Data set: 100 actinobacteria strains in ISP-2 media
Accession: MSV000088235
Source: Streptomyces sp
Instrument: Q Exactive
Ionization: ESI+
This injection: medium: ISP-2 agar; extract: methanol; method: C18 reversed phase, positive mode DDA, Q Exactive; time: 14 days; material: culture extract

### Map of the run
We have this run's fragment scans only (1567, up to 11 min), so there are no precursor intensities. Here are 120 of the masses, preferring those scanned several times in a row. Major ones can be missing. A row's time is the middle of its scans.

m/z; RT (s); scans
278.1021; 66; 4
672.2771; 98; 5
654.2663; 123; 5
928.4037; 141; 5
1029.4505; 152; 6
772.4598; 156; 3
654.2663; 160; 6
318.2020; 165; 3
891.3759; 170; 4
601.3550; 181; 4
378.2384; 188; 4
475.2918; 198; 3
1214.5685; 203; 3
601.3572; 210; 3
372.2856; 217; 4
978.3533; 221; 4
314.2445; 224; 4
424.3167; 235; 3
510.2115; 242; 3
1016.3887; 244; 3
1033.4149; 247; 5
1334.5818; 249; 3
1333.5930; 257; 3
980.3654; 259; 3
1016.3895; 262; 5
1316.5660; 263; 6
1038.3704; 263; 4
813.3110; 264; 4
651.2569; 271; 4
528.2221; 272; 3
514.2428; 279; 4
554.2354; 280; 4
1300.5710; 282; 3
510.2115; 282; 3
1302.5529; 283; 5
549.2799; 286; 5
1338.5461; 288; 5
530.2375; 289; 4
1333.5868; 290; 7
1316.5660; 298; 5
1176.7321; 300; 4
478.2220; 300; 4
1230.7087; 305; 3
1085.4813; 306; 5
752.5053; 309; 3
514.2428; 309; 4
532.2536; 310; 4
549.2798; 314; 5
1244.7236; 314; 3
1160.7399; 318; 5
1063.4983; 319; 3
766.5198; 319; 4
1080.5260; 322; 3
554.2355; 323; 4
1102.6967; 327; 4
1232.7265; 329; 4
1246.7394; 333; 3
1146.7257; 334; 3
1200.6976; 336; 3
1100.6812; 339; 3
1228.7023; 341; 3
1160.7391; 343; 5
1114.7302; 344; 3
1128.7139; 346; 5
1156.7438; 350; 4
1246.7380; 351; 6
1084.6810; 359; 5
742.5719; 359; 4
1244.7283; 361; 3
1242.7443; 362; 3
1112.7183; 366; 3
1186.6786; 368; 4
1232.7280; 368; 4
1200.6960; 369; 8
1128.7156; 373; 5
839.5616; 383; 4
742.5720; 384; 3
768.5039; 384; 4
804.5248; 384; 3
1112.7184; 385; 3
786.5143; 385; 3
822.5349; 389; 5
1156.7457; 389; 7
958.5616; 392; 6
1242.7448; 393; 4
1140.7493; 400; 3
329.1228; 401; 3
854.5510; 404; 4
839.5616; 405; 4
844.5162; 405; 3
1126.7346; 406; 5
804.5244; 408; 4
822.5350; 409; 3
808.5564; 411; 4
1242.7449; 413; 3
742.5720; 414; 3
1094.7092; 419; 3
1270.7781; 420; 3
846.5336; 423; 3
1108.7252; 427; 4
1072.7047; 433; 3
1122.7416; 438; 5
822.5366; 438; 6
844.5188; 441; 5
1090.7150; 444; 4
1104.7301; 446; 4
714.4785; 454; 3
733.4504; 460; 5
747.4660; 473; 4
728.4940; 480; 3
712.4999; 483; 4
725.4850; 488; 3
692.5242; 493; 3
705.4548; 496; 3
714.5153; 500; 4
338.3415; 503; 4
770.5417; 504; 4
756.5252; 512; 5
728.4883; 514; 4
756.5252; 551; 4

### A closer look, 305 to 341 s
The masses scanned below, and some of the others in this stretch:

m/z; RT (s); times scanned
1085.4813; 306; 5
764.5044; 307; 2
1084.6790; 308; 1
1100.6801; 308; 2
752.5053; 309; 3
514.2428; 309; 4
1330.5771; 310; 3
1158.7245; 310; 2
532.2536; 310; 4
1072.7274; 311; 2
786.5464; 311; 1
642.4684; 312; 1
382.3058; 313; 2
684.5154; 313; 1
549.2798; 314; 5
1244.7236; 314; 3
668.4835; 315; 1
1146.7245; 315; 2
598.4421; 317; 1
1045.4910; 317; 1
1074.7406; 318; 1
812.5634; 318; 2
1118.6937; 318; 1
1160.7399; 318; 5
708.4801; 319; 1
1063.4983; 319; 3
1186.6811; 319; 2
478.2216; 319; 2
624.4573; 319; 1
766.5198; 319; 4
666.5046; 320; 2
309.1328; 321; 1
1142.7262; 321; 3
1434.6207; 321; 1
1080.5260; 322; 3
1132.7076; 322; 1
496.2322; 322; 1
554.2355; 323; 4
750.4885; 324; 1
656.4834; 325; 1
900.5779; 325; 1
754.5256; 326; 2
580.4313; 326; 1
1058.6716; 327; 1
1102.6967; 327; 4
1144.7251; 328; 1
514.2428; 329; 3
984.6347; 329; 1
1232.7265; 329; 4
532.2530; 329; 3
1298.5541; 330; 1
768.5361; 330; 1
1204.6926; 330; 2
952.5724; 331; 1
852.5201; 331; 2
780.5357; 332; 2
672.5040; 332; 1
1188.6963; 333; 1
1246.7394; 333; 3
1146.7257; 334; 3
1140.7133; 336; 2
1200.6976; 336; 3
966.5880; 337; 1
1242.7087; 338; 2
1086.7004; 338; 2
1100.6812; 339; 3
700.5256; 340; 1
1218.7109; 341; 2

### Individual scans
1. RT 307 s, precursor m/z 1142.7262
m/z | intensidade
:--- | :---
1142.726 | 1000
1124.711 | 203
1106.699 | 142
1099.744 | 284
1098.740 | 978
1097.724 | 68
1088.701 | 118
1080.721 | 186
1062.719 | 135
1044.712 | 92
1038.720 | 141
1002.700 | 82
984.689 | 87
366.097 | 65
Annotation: [M+H]+ of C59H103N3O18; a weak lead is Niphimycin, CNC(=N)NCCCC=CCCCC(C)CC(C)C1OC(=O)C(C)C(O)C=CC(C)C(O)CC(O)C(C)C(O)CCC(C)C(O)CC2(O)OC(CC(OC(=O)CC(=O)O)CC(O)CC(O)C(C)C(O)C=CC=CC1C)CC(O)C2O or something close to it. Class: Macrolides and analogues.
Peaks: 366.097: C20H16NO6+ | 984.689: C56H94N3O11+ | 1002.700: C56H96N3O12+ | 1038.720: C56H100N3O14+ | 1062.719: C58H100N3O14+ | 1088.701: C59H98N3O15+ | 1098.740: C58H104N3O16+ | 1142.726: C59H104N3O18+ (precursor)
Ranked candidates for C59H103N3O18 [M+H]+: Niphimycin, CNC(=N)NCCCC=CCCCC(C)CC(C)C1OC(=O)C(C)C(O)C=CC(C)C(O)CC(O)C(C)C(O)CCC(C)C(O)CC2(O)OC(CC(OC(=O)CC(=O)O)CC(O)CC(O)C(C)C(O)C=CC=CC1C)CC(O)C2O 0.24 | Scopafungin, CC(CCCC=CCCCN(C)C(=N)N)CC(C)C1OC(=O)C(C)C(O)C=CC(C)C(O)C(C)C(O)C(C)C(O)CCCC(O)CC2(O)OC(CC(OC(=O)CC(=O)O)CC(O)CC(O)C(C)C(O)C=CC=CC1C)CC(O)C2O 0.21 | niphimycin C, CN=C(N)NCCCC=CCCCC(C)CC(C)C1OC(=O)C(C)C(O)C=CC(C)C(O)CC(O)C(C)C(O)CCC(C)C(O)CC2(O)OC(CC(O)CC(OC(=O)CC(=O)O)CC(O)C(C)C(O)C=CC=CC1C)CC(O)C2O 0.11 | something else 0.44

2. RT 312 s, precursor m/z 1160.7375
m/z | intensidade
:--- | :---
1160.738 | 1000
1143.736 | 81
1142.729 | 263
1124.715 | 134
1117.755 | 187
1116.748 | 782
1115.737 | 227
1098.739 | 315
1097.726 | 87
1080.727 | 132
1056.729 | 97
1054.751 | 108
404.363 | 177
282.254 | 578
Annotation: Ion formula probably C59H106N3O19+. This ion alone may not settle the call.
Peaks: 282.254: C16H32N3O+ | 404.363: C25H46N3O+ | 1054.751: C57H104N3O14+ | 1056.729: C56H102N3O15+ | 1098.739: C58H104N3O16+ | 1116.748: C58H106N3O17+ | 1142.729: C59H104N3O18+ | 1143.736: C59H105N3O18+• | 1160.738: C59H106N3O19+ (precursor)

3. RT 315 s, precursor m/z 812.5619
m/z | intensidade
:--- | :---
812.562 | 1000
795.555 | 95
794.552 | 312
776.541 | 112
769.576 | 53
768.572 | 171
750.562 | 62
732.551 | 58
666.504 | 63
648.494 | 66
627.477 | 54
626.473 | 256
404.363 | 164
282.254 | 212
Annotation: Mass differences fit H2O to 794.552, 2 H2O to 776.541, CO2 to 768.572, C6H10O4 to 666.504.

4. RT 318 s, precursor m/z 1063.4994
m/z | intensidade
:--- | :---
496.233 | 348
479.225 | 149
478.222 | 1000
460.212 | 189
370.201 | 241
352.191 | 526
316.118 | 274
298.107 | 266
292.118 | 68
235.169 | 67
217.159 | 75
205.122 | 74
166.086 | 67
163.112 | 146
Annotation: Ion formula C56H75N2O18+; adduct and structure open. This ion alone may not settle the call.
Peaks: 163.112: C11H15O+ | 166.086: C9H12NO2+ | 205.122: C13H17O2+ | 217.159: C15H21O+ | 235.169: C15H23O2+ | 292.118: C15H18NO5+ | 298.107: C17H16NO4+ | 316.118: C17H18NO5+ | 352.191: C22H26NO3+ | 370.201: C22H28NO4+ | 460.212: C28H30NO5+ | 478.222: C28H32NO6+ | 496.233: C28H34NO7+

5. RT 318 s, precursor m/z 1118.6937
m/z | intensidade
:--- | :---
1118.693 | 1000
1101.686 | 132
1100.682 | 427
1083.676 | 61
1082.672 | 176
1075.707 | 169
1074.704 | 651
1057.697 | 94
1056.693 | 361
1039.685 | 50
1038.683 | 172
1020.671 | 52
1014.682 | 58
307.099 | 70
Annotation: Mass differences fit H2O to 1100.682, 2 H2O to 1082.672, CO2 to 1074.704.

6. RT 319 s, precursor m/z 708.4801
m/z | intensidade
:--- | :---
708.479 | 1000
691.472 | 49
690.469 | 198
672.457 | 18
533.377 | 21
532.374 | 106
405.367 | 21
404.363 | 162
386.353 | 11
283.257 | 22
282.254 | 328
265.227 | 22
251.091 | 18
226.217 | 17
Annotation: Mass differences fit H2O to 690.469. Candidate ion formulas, none certain: C38H66N3O9+, score 0.54. Top candidate: [M+H]+ of C38H65N3O9. Assuming C38H66N3O9+: assigned ions: 690.469 C38H64N3O8+, 672.457 C38H62N3O7+, 532.374 C30H50N3O5+, 404.363 C25H46N3O+, 282.254 C16H32N3O+, 265.227 C16H29N2O+, 251.091 C13H15O5+, 226.217 C14H28NO+.

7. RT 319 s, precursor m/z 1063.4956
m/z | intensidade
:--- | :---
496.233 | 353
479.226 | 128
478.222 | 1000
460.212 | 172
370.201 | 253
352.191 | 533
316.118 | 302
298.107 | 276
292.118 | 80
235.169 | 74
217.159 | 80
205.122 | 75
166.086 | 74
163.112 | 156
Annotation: Ion formula probably C56H75N2O18+. This ion alone may not settle the call.
Peaks: 163.112: C11H15O+ | 166.086: C9H12NO2+ | 205.122: C13H17O2+ | 217.159: C15H21O+ | 235.169: C15H23O2+ | 292.118: C15H18NO5+ | 298.107: C17H16NO4+ | 316.118: C17H18NO5+ | 352.191: C22H26NO3+ | 370.201: C22H28NO4+ | 460.212: C28H30NO5+ | 478.222: C28H32NO6+ | 496.233: C28H34NO7+

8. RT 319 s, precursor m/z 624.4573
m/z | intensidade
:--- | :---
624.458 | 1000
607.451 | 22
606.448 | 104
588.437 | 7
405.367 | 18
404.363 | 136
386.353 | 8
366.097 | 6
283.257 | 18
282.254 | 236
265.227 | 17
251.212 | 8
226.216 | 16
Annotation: Level 4: C34H61N3O7 | [M+H]+.
Peaks: 226.216: C14H28NO+ | 265.227: C16H29N2O+ | 282.254: C16H32N3O+ | 404.363: C25H46N3O+ | 606.448: C34H60N3O6+ | 624.458: C34H62N3O7+ (precursor)

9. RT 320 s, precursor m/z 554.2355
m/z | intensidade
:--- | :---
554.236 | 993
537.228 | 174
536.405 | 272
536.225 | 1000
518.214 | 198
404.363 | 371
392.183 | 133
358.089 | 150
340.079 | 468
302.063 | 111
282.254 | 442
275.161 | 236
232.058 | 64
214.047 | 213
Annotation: Likely formula C28H37NO9 ([M+Na]+, ion C28H37NNaO9+).
Peaks: 214.047: C10H9NNaO3+ | 232.058: C10H11NNaO4+ | 275.161: C15H24NaO3+ | 302.063: C13H13NNaO6+ | 340.079: C16H15NNaO6+ | 358.089: C16H17NNaO7+ | 392.183: C22H27NNaO4+ | 536.225: C28H35NNaO8+ | 554.236: C28H37NNaO9+ (precursor)

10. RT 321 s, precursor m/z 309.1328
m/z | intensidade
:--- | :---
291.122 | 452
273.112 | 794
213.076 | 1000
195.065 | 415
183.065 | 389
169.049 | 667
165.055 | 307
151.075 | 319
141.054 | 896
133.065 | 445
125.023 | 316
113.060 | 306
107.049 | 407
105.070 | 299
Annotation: Ion formula probably C16H21O6+.
Peaks: 105.070: C8H9+ | 107.049: C7H7O+ | 113.060: C6H9O2+ | 125.023: C6H5O3+ | 133.065: C9H9O+ | 141.054: C7H9O3+ | 151.075: C9H11O2+ | 165.055: C9H9O3+ | 169.049: C8H9O4+ | 183.065: C9H11O4+ | 195.065: C10H11O4+ | 213.076: C10H13O5+ | 273.112: C16H17O4+ | 291.122: C16H19O5+

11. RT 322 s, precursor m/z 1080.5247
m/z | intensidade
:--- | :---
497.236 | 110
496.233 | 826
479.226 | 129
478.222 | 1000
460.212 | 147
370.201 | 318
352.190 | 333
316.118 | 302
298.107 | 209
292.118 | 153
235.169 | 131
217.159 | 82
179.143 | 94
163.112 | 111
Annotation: Ion formula probably C56H78N3O18+. This ion alone may not settle the call.
Peaks: 163.112: C11H15O+ | 179.143: C12H19O+ | 217.159: C15H21O+ | 235.169: C15H23O2+ | 292.118: C15H18NO5+ | 298.107: C17H16NO4+ | 316.118: C17H18NO5+ | 352.190: C22H26NO3+ | 370.201: C22H28NO4+ | 460.212: C28H30NO5+ | 478.222: C28H32NO6+ | 496.233: C28H34NO7+

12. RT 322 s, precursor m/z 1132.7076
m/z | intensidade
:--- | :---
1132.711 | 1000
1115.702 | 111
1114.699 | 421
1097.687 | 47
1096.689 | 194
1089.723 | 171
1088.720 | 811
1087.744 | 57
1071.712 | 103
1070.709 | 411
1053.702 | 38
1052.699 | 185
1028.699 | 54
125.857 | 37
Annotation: Mass differences fit H2O to 1114.699, 2 H2O to 1096.689, CO2 to 1088.720.

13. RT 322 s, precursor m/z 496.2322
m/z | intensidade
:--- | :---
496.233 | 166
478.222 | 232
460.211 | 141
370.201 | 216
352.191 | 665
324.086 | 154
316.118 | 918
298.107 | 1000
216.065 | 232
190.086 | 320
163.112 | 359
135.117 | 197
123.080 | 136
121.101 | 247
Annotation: Ion formula C28H34NO7+; adduct and structure open.
Peaks: 121.101: C9H13+ | 123.080: C8H11O+ | 135.117: C10H15+ | 163.112: C11H15O+ | 190.086: C11H12NO2+ | 216.065: C12H10NO3+ | 298.107: C17H16NO4+ | 316.118: C17H18NO5+ | 324.086: C18H14NO5+ | 352.191: C22H26NO3+ | 370.201: C22H28NO4+ | 460.211: C28H30NO5+ | 478.222: C28H32NO6+ | 496.233: C28H34NO7+ (precursor)

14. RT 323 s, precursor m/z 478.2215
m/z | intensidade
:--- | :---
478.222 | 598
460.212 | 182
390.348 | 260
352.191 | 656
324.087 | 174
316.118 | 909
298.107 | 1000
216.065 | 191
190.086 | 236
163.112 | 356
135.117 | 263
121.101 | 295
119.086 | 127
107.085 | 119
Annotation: Ion formula C28H32NO6+; adduct and structure open.
Peaks: 107.085: C8H11+ | 119.086: C9H11+ | 121.101: C9H13+ | 135.117: C10H15+ | 163.112: C11H15O+ | 190.086: C11H12NO2+ | 216.065: C12H10NO3+ | 298.107: C17H16NO4+ | 316.118: C17H18NO5+ | 324.087: C18H14NO5+ | 352.191: C22H26NO3+ | 460.212: C28H30NO5+ | 478.222: C28H32NO6+ (precursor)

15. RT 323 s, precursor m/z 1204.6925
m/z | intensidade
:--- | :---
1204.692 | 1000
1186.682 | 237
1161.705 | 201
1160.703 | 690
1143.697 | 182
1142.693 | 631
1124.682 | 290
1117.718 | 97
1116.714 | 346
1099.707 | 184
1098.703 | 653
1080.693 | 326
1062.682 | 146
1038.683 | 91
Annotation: Mass differences fit H2O to 1186.682, CO2 to 1160.703.

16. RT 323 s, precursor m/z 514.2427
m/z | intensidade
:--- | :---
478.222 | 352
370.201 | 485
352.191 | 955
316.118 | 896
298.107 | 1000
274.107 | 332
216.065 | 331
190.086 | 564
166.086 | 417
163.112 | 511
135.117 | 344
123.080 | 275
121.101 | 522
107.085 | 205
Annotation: Likely formula C28H35NO8 ([M+H]+, ion C28H36NO8+).
Peaks: 107.085: C8H11+ | 121.101: C9H13+ | 123.080: C8H11O+ | 135.117: C10H15+ | 163.112: C11H15O+ | 166.086: C9H12NO2+ | 190.086: C11H12NO2+ | 216.065: C12H10NO3+ | 274.107: C15H16NO4+ | 298.107: C17H16NO4+ | 316.118: C17H18NO5+ | 352.191: C22H26NO3+ | 370.201: C22H28NO4+ | 478.222: C28H32NO6+
Ranked candidates for C28H35NO8 [M+H]+: CCC1C=CC(O)C(C)OC(=O)C(C)=CCC(=O)Nc2cc(O)cc3c2OC2(CC1)CC(=O)C(C)C3O2 0.10 | CCC1C=CC(C(C)O)OC(=O)C(C)=CCC(=O)Nc2cc(O)cc3c2OC2(CC1)CC(=O)C(C)C3O2 0.04 | something else 0.86

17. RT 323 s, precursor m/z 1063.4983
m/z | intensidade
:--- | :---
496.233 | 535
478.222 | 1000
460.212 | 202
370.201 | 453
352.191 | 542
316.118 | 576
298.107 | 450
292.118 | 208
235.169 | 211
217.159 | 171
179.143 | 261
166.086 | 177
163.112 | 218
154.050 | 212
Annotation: Ion formula C56H75N2O18+; adduct and structure open. This ion alone may not settle the call.
Peaks: 154.050: C7H8NO3+ | 163.112: C11H15O+ | 166.086: C9H12NO2+ | 179.143: C12H19O+ | 217.159: C15H21O+ | 235.169: C15H23O2+ | 292.118: C15H18NO5+ | 298.107: C17H16NO4+ | 316.118: C17H18NO5+ | 352.191: C22H26NO3+ | 370.201: C22H28NO4+ | 460.212: C28H30NO5+ | 478.222: C28H32NO6+ | 496.233: C28H34NO7+

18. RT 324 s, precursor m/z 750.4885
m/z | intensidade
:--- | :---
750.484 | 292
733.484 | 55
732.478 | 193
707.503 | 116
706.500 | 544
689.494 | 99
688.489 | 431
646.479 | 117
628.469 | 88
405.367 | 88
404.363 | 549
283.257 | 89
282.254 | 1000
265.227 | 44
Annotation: Mass differences fit H2O to 732.478, CO2 to 706.500.

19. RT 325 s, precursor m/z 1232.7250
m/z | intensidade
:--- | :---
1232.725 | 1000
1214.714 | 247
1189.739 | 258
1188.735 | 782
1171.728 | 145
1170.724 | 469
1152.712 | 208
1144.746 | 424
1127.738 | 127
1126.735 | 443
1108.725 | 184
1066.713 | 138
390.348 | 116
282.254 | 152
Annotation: Ion formula probably C61H106N3O22+. This ion alone may not settle the call.
Peaks: 282.254: C16H32N3O+ | 390.348: C24H44N3O+ | 1066.713: C57H100N3O15+ | 1108.725: C59H102N3O16+ | 1126.735: C59H104N3O17+ | 1144.746: C59H106N3O18+ | 1170.724: C60H104N3O19+ | 1188.735: C60H106N3O20+ | 1214.714: C61H104N3O21+ | 1232.725: C61H106N3O22+ (precursor)

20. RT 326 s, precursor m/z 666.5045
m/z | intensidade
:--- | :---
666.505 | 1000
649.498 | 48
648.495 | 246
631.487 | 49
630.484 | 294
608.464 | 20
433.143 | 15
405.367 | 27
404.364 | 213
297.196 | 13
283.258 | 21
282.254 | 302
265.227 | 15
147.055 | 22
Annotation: Mass differences fit H2O to 648.495, 2 H2O to 630.484. Candidate ion formulas, none certain: C37H68N3O7+, score 0.57. Top candidate: [M+H]+ of C37H67N3O7. Assuming C37H68N3O7+: assigned ions: 648.495 C37H66N3O6+, 630.484 C37H64N3O5+, 404.364 C25H46N3O+, 297.196 C19H25N2O+, 282.254 C16H32N3O+, 265.227 C16H29N2O+, 147.055 C8H7N2O+.

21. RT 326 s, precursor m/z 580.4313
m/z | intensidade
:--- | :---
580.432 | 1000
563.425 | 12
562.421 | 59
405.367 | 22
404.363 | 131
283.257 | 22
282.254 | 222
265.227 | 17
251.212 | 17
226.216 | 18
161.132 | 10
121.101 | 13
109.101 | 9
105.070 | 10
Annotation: Ion formula probably C32H58N3O6+.
Peaks: 105.070: C8H9+ | 109.101: C8H13+ | 121.101: C9H13+ | 161.132: C12H17+ | 226.216: C14H28NO+ | 251.212: C15H27N2O+ | 265.227: C16H29N2O+ | 282.254: C16H32N3O+ | 404.363: C25H46N3O+ | 562.421: C32H56N3O5+ | 580.432: C32H58N3O6+ (precursor)

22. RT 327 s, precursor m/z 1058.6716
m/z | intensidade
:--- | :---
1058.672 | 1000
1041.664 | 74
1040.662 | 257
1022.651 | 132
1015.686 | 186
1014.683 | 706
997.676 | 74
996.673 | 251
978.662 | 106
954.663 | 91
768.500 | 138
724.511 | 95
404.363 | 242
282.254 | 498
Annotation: Likely Niphithricin A, Copiamycin, CNC(=N)NCCCC=CCCCC(C)CC(C)C1OC(=O)C=CC(C)C(O)CC(O)C(C)C(O)CCC(C)C(O)CC2(O)OC(CC(OC(=O)CC(=O)O)CC(O)CC(O)C(C)C(O)C=CC1C)CC(O)C2O or a close isomer (C54H95N3O17, [M+H]+).
Peaks: 282.254: C16H32N3O+ | 404.363: C25H46N3O+ | 724.511: C39H70N3O9+ | 768.500: C40H70N3O11+ | 954.663: C51H92N3O13+ | 978.662: C53H92N3O13+ | 996.673: C53H94N3O14+ | 1014.683: C53H96N3O15+ | 1022.651: C54H92N3O15+ | 1040.662: C54H94N3O16+ | 1058.672: C54H96N3O17+ (precursor)
Ranked candidates for C54H95N3O17 [M+H]+: Niphithricin A, Copiamycin, CNC(=N)NCCCC=CCCCC(C)CC(C)C1OC(=O)C=CC(C)C(O)CC(O)C(C)C(O)CCC(C)C(O)CC2(O)OC(CC(OC(=O)CC(=O)O)CC(O)CC(O)C(C)C(O)C=CC1C)CC(O)C2O 0.34 | something else 0.66

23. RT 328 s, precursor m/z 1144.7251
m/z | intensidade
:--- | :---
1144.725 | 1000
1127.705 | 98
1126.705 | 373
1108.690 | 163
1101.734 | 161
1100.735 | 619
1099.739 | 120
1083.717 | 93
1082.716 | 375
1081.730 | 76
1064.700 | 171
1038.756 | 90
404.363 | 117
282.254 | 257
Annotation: Ion formula probably C59H104N3O18+. What was isolated is the M+2 isotope of that ion.

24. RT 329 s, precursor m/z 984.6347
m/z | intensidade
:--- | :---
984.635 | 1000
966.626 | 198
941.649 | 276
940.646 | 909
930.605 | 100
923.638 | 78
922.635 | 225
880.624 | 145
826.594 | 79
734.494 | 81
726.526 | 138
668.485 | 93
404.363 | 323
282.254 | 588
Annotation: Mass differences fit H2O to 966.626, CO2 to 940.646, 3 H2O to 930.605.

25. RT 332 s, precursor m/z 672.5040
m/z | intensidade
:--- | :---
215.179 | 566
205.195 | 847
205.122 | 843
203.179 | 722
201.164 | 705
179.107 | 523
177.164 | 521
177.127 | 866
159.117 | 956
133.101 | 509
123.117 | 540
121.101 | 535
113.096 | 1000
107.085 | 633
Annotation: Candidate ion formulas, none certain: C37H70NO9+, score 0.78. Assuming C37H70NO9+: assigned product ions: 215.179 C16H23+, 205.195 C15H25+, 205.122 C13H17O2+, 203.179 C15H23+, 201.164 C15H21+, 179.107 C11H15O2+, 177.164 C13H21+, 177.127 C12H17O+, 159.117 C12H15+, 133.101 C10H13+, 123.117 C9H15+, 121.101 C9H13+, 113.096 C7H13O+, 107.085 C8H11+.

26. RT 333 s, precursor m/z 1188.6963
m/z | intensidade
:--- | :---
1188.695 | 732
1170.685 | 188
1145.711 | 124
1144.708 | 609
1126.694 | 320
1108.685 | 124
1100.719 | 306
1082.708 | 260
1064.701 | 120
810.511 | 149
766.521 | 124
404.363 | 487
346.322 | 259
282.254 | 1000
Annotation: Ion formula probably C56H94N13O15+.
Peaks: 282.254: C16H32N3O+ | 346.322: C22H40N3+ | 404.363: C25H46N3O+ | 1082.708: C54H92N13O10+ | 1100.719: C54H94N13O11+ | 1144.708: C55H94N13O13+ | 1170.685: C56H92N13O14+ | 1188.695: C56H94N13O15+ (precursor)

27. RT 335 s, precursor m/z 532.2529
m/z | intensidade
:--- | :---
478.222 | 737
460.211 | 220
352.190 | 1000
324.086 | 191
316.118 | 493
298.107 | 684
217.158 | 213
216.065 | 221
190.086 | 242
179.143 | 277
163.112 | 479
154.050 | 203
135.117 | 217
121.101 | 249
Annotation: Likely formula C28H37NO9 ([M+H]+, ion C28H38NO9+).
Peaks: 121.101: C9H13+ | 135.117: C10H15+ | 154.050: C7H8NO3+ | 163.112: C11H15O+ | 179.143: C12H19O+ | 190.086: C11H12NO2+ | 216.065: C12H10NO3+ | 217.158: C15H21O+ | 298.107: C17H16NO4+ | 316.118: C17H18NO5+ | 352.190: C22H26NO3+ | 460.211: C28H30NO5+ | 478.222: C28H32NO6+

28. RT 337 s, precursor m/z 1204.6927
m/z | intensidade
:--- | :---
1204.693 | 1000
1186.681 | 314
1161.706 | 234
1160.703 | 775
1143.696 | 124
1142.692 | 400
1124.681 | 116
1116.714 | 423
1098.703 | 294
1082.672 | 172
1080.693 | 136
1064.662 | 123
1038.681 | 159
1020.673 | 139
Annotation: Mass differences fit H2O to 1186.681, CO2 to 1160.703.

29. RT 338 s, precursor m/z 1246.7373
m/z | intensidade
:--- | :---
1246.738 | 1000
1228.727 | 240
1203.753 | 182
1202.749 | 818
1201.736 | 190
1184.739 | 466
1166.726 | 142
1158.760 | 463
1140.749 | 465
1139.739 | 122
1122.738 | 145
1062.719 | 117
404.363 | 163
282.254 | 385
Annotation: Ion formula probably C62H108N3O22+. This ion alone may not settle the call.
Peaks: 282.254: C16H32N3O+ | 404.363: C25H46N3O+ | 1062.719: C58H100N3O14+ | 1122.738: C60H104N3O16+ | 1140.749: C60H106N3O17+ | 1158.760: C60H108N3O18+ | 1166.726: C58H106N2O21+• | 1184.739: C61H106N3O19+ | 1202.749: C61H108N3O20+ | 1228.727: C62H106N3O21+ | 1246.738: C62H108N3O22+ (precursor)

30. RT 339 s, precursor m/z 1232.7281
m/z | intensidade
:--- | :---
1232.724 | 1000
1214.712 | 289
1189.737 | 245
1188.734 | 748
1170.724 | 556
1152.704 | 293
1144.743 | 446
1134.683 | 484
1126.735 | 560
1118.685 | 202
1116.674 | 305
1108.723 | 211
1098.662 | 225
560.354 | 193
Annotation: Ion formula probably C61H106N3O22+. This ion alone may not settle the call.
Peaks: 1108.723: C59H102N3O16+ | 1116.674: C53H100N2O22+• | 1126.735: C59H104N3O17+ | 1134.683: C60H98N2O18+• | 1144.743: C59H106N3O18+ | 1170.724: C60H104N3O19+ | 1188.734: C60H106N3O20+ | 1214.712: C61H104N3O21+ | 1232.724: C61H106N3O22+ (precursor)

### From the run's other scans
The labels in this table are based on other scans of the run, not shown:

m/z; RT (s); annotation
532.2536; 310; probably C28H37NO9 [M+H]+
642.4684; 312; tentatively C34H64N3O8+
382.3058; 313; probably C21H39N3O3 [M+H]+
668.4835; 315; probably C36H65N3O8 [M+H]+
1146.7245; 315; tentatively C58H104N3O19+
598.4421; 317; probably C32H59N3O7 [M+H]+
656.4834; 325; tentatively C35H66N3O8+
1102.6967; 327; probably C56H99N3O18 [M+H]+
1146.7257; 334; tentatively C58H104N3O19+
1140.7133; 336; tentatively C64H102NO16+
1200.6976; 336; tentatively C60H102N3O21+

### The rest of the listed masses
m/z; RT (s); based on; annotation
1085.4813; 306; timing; probably [2M+Na]+ of the molecule that gives 532.2536 (C28H37NO9)
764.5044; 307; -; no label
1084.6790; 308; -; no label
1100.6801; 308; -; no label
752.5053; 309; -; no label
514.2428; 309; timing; probably [M+H-H2O]+ of the molecule that gives 532.2536 (C28H37NO9)
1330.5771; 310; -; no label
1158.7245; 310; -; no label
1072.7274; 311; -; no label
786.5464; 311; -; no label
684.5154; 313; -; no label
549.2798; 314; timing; probably [M+NH4]+ of the molecule that gives 532.2536 (C28H37NO9)
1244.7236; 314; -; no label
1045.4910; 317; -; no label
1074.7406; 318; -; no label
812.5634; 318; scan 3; no label
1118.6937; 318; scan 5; no label
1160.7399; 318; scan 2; tentatively C59H106N3O19+
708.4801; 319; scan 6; no label
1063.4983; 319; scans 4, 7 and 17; probably C56H75N2O18+
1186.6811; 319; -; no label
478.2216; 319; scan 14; C28H32NO6+
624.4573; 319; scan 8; probably C34H61N3O7 [M+H]+
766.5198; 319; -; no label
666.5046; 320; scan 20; no label
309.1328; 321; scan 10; tentatively C16H21O6+
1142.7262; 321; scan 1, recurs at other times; tentatively Niphimycin or an isomer, C59H103N3O18 [M+H]+ (perhaps background, or a peak's tail)
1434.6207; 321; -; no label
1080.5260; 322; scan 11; tentatively C56H78N3O18+
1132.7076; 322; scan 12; no label
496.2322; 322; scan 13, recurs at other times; C28H34NO7+ (perhaps background, or a peak's tail)
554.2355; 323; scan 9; probably C28H37NO9 [M+Na]+
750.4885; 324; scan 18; no label
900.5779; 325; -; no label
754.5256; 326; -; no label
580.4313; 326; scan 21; tentatively C32H58N3O6+
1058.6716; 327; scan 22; likely Niphithricin A, Copiamycin or an isomer, C54H95N3O17 [M+H]+
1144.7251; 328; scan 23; perhaps an isotope peak of C59H104N3O18+
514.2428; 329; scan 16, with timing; probably [M+H-H2O]+ of the molecule that gives 532.2530 (C28H37NO9)
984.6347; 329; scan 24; no label
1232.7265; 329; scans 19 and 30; tentatively C61H106N3O22+
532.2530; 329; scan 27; probably C28H37NO9 [M+H]+
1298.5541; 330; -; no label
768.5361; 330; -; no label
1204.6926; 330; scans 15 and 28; no label
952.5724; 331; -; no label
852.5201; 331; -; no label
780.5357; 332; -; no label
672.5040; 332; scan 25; no label
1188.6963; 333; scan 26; tentatively C56H94N13O15+
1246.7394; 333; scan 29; tentatively C62H108N3O22+
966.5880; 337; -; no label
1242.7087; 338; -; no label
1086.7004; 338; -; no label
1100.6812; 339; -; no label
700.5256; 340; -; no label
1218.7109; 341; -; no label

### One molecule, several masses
- At 310 s, 4 masses probably come from one molecule, C28H37NO9: 532.2536 [M+H]+, 549.2798 [M+NH4]+, 514.2428 [M+H-H2O]+ and 1085.4813 [2M+Na]+.
- At 329 s, 2 masses probably come from one molecule, C28H37NO9: 532.2530 [M+H]+ and 514.2428 [M+H-H2O]+.